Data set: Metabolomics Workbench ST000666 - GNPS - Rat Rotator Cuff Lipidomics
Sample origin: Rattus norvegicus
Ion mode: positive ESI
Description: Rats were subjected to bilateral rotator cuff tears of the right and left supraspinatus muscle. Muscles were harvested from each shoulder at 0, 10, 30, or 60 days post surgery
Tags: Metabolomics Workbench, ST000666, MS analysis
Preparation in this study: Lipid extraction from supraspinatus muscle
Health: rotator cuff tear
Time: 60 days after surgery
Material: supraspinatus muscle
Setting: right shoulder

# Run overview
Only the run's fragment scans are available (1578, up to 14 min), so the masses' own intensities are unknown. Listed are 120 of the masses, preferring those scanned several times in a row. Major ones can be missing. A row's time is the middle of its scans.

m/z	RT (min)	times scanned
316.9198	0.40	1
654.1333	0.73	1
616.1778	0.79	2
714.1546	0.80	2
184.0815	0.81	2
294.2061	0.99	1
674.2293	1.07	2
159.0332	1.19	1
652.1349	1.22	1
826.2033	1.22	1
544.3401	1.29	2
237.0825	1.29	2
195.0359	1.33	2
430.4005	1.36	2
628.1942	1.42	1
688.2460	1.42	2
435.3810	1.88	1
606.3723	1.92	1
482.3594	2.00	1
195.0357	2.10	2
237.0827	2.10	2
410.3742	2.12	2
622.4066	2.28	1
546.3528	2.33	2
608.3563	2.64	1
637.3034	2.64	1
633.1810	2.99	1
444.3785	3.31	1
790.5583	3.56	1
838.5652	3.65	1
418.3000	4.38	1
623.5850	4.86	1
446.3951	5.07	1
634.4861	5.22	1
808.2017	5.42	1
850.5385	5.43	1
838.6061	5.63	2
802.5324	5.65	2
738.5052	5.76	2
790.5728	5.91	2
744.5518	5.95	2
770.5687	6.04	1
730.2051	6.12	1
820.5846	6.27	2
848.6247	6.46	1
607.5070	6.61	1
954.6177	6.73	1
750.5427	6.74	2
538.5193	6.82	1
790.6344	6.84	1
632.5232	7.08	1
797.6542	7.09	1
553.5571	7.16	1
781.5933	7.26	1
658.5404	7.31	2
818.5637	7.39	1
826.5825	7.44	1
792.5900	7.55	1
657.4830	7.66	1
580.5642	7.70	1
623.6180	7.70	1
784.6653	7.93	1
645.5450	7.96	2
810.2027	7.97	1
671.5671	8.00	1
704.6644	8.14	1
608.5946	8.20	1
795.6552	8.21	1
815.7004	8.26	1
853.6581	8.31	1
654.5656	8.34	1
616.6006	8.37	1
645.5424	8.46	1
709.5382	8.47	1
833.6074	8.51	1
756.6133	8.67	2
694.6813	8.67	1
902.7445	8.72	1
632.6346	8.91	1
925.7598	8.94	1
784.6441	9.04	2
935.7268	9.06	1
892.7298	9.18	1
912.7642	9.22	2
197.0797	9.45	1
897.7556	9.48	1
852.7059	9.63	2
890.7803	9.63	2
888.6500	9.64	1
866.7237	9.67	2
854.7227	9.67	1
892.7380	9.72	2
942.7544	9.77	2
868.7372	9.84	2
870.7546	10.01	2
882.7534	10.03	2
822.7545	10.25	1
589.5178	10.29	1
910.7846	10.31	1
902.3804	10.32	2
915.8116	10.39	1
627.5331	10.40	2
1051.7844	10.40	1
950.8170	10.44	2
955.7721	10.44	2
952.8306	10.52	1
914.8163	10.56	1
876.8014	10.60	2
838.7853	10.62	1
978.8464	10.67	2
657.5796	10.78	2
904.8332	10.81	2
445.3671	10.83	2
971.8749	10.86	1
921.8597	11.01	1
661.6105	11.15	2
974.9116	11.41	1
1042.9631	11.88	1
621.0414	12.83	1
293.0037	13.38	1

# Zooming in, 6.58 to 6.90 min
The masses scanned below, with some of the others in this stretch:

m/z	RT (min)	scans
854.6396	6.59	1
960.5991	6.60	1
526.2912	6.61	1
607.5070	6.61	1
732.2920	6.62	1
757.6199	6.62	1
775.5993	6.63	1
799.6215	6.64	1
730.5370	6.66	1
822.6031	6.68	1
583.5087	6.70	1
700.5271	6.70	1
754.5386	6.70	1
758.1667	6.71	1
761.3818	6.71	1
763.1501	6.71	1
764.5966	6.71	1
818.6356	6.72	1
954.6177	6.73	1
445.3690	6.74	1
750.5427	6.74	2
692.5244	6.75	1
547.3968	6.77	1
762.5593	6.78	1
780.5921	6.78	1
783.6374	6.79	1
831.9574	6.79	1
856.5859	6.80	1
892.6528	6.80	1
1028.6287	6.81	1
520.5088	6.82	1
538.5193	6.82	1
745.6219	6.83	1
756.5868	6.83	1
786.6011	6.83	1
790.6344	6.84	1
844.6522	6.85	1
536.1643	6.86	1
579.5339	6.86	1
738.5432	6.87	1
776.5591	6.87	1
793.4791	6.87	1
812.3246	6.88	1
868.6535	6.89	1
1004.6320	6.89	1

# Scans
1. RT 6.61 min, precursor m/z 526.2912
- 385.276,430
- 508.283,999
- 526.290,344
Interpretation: [M+H]+ of LPE 22:6, C27H44NO7P (rule-based lipid annotation). The chain is known only by its carbons and double bonds.
Peak formulas, by exact mass:
508.283 C27H43NO6P+ (loss of H2O)
526.290 precursor

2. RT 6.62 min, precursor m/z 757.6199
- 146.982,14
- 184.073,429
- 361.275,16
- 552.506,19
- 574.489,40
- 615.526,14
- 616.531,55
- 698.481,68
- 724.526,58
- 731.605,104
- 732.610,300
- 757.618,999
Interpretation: C43H86N2O6P+; most likely C43H85N2O6P as [M+H]+. No structure assigned. Likely class: Sphingolipids.
Peak formulas, by exact mass:
184.073 C5H15NO4P+
731.605 C41H84N2O6P+ (loss of C2H2)
757.618 precursor

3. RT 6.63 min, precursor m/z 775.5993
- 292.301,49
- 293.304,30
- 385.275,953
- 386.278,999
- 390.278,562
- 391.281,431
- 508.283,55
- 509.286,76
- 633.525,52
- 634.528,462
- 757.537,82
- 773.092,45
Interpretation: Tentatively the lipid PC 34:2 (C42H80NO8P, [M+NH4]+). A better scan would help confirm this.
Peak formulas, by exact mass:
292.301 C20H38N+
385.275 C25H37O3+

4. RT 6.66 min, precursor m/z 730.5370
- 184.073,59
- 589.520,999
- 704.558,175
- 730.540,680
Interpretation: The ion is C40H77NO8P+. Likely class: Glycerophospholipids.
Peak formulas, by exact mass:
184.073 C5H15NO4P+
589.520 C38H69O4+ (loss of C2H8NO4P)
730.540 precursor

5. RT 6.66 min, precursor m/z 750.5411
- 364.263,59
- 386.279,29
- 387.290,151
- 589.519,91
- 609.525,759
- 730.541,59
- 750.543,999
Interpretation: The ion is C43H77NO7P+. Likely class: Glycerophospholipids.
Peak formulas, by exact mass:
387.290 C25H39O3+
589.519 C38H69O4+ (loss of C5H8NO3P)
609.525 C41H69O3+ (loss of C2H8NO4P)
750.543 precursor

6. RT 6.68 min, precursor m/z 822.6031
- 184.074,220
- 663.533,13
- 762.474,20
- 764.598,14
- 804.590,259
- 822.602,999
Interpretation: Best ion formula, uncertain: C47H85NO8P+.
Peak formulas, by exact mass:
184.074 C5H15NO4P+
764.598 C45H83NO6P+ (loss of C2H2O2)
804.590 C47H83NO7P+ (loss of H2O)
822.602 precursor

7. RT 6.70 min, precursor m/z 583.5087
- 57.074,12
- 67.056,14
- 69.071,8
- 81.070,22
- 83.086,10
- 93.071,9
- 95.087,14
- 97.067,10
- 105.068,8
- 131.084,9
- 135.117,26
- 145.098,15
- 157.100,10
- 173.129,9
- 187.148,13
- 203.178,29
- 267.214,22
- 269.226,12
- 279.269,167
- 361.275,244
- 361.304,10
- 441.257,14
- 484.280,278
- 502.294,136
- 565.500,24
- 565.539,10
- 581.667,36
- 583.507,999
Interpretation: By mass alone: 135.117 C10H15+, 81.070 C6H9+.

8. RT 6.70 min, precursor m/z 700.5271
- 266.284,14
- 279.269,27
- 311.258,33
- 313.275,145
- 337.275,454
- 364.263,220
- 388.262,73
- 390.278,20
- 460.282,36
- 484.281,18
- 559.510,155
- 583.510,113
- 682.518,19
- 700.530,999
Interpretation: The ion is C39H75NO7P+. Likely class: Glycerophospholipids.
Peak formulas, by exact mass:
279.269 C19H35O+
311.258 C19H35O3+
313.275 C19H37O3+
337.275 C21H37O3+
388.262 C20H39NO4P+
390.278 C20H41NO4P+
460.282 C23H43NO6P+
559.510 C37H67O3+ (loss of C2H8NO4P)
682.518 C39H73NO6P+ (loss of H2O)
700.530 precursor

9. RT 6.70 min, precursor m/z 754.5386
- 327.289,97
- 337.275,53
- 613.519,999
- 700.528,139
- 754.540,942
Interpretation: Fragments are those of a phosphatidylethanolamine. Mass fits PE 37:4, C42H76NO8P, as [M+H]+. Sum composition; the individual chains are not resolved.
Peak formulas, by exact mass:
327.289 C20H39O3+
337.275 C21H37O3+
613.519 C40H69O4+ (loss of C2H8NO4P)
700.528 C39H75NO7P+ (loss of C3H2O)
754.540 precursor

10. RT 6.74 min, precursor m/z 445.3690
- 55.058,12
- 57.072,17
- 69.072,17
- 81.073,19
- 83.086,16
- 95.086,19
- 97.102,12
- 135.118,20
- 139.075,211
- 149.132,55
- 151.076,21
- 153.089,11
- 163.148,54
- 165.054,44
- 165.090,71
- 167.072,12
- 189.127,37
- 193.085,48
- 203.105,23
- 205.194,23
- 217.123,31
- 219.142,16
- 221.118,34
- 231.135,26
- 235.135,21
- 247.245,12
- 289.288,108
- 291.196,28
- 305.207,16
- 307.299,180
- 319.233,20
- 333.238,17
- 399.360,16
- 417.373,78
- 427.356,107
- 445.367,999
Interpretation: The ion is C29H49O3+.
Peak formulas, by exact mass:
83.086 C6H11+
95.086 C7H11+
97.102 C7H13+
139.075 C8H11O2+
151.076 C9H11O2+
163.148 C12H19+
189.127 C13H17O+
193.085 C11H13O3+
217.123 C14H17O2+
221.118 C13H17O3+
289.288 C21H37+ (loss of C8H12O3)
291.196 C18H27O3+ (loss of C11H22)
307.299 C21H39O+ (loss of C8H10O2)
417.373 C28H49O2+ (loss of CO)
427.356 C29H47O2+ (loss of H2O)
445.367 precursor

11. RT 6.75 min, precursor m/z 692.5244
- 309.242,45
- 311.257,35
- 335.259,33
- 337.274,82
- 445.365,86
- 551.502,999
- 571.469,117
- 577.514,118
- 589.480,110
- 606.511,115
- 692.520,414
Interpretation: phosphatidylethanolamine; PE 32:0; C37H74NO8P; [M+H]+. Only the total of carbons and double bonds is known.
Peak formulas, by exact mass:
309.242 C19H33O3+
337.274 C21H37O3+
551.502 C35H67O4+ (loss of C2H8NO4P)
589.480 C37H65O5+
606.511 C37H68NO5+
692.520 precursor

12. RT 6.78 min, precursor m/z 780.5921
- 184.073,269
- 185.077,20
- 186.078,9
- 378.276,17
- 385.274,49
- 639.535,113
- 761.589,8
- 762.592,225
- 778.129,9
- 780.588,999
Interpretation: The ion is C45H83NO7P+. Likely class: Glycerophospholipids.
Peak formulas, by exact mass:
184.073 C5H15NO4P+
378.276 C19H41NO4P+
385.274 C25H37O3+
780.588 precursor

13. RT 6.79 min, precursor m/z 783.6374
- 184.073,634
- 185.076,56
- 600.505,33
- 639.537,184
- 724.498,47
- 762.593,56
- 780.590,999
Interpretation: [M+H]+ of SM 40:3;O2, C45H87N2O6P (rule-based lipid annotation).
Peak formulas, by exact mass:
184.073 C5H15NO4P+

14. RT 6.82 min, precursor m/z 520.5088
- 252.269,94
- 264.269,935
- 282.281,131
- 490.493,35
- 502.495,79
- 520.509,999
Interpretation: The ion is C34H66NO2+. Likely class: Sphingolipids.
Peak formulas, by exact mass:
252.269 C17H34N+
264.269 C18H34N+
282.281 C18H36NO+
520.509 precursor

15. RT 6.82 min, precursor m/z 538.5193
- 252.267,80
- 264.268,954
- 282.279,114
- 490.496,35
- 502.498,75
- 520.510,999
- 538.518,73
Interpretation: Lipid: Cer 18:1;O2/16:0 (C34H67NO3, [M+H]+).
Peak formulas, by exact mass:
264.268 C18H34N+
282.279 C18H36NO+
502.498 C34H64NO+ (loss of 2 H2O)
520.510 C34H66NO2+ (loss of H2O)
538.518 precursor

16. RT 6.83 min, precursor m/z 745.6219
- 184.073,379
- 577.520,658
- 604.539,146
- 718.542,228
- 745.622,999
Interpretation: Lipid: SM 37:1;O2 (C42H85N2O6P, [M+H]+).
Peak formulas, by exact mass:
184.073 C5H15NO4P+
745.622 precursor

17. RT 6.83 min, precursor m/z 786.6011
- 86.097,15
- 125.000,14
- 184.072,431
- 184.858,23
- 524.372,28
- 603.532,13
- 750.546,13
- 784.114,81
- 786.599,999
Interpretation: Level 3: PC 36:2 | C44H84NO8P | [M+H]+.
Peak formulas, by exact mass:
184.072 C5H15NO4P+
524.372 C26H55NO7P+
786.599 precursor

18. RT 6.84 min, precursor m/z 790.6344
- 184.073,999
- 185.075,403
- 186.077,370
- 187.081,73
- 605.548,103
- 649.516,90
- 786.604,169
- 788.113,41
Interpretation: [M+H]+ of PC 36:0, C44H88NO8P (rule-based lipid annotation). Sum composition; the individual chains are not resolved.
Peak formulas, by exact mass:
184.073 C5H15NO4P+
186.077 C8H12NO4+
605.548 C39H73O4+
649.516 C36H74O7P+ (loss of C8H15NO)

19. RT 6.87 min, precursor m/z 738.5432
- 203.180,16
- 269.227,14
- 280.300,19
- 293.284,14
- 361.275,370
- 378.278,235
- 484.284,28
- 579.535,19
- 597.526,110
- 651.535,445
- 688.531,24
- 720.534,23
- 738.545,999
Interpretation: The ion is C42H77NO7P+. Likely class: Glycerophospholipids.
Peak formulas, by exact mass:
280.300 C19H38N+
361.275 C23H37O3+
484.284 C25H43NO6P+
579.535 C37H71O4+ (loss of C5H6NO3P)
597.526 C40H69O3+ (loss of C2H8NO4P)
688.531 C38H75NO7P+ (loss of C4H2)
720.534 C42H75NO6P+ (loss of H2O)
738.545 precursor

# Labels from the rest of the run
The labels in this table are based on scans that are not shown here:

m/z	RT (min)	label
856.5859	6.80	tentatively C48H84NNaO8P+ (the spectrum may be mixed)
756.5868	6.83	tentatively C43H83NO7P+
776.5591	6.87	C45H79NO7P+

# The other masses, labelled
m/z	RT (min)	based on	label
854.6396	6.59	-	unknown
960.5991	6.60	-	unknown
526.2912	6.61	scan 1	LPE 22:6, C27H44NO7P [M+H]+
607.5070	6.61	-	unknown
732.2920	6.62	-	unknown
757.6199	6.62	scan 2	probably C43H85N2O6P [M+H]+
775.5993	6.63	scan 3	tentatively PC 34:2, C42H80NO8P [M+NH4]+
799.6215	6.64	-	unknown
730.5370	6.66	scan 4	C40H77NO8P+
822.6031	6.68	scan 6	tentatively C47H85NO8P+
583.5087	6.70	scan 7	unknown
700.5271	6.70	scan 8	C39H75NO7P+
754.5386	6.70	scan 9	PE 37:4, C42H76NO8P [M+H]+
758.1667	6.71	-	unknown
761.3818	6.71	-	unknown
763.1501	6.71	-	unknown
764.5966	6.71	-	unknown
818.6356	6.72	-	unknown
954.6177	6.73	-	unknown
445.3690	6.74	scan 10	C29H49O3+
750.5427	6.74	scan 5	C43H77NO7P+
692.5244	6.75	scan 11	PE 32:0, C37H74NO8P [M+H]+
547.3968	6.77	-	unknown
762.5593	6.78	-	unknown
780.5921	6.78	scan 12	C45H83NO7P+
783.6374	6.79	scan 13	SM 40:3;O2, C45H87N2O6P [M+H]+
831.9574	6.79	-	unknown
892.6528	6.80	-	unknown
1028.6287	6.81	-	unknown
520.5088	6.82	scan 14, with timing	probably [M+H-H2O]+ of the molecule that gives 538.5193 (Cer 18:1;O2/16:0)
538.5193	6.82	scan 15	Cer 18:1;O2/16:0, C34H67NO3 [M+H]+
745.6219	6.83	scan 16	SM 37:1;O2, C42H85N2O6P [M+H]+
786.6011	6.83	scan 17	PC 36:2, C44H84NO8P [M+H]+
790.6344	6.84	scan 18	PC 36:0, C44H88NO8P [M+H]+
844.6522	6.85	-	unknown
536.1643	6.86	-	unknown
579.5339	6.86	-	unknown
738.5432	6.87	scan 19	C42H77NO7P+
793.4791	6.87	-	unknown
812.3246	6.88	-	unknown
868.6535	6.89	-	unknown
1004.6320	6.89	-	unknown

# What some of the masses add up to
- At 6.82 min, 2 masses probably come from one molecule, Cer 18:1;O2/16:0 (C34H67NO3): 538.5193 [M+H]+ and 520.5088 [M+H-H2O]+.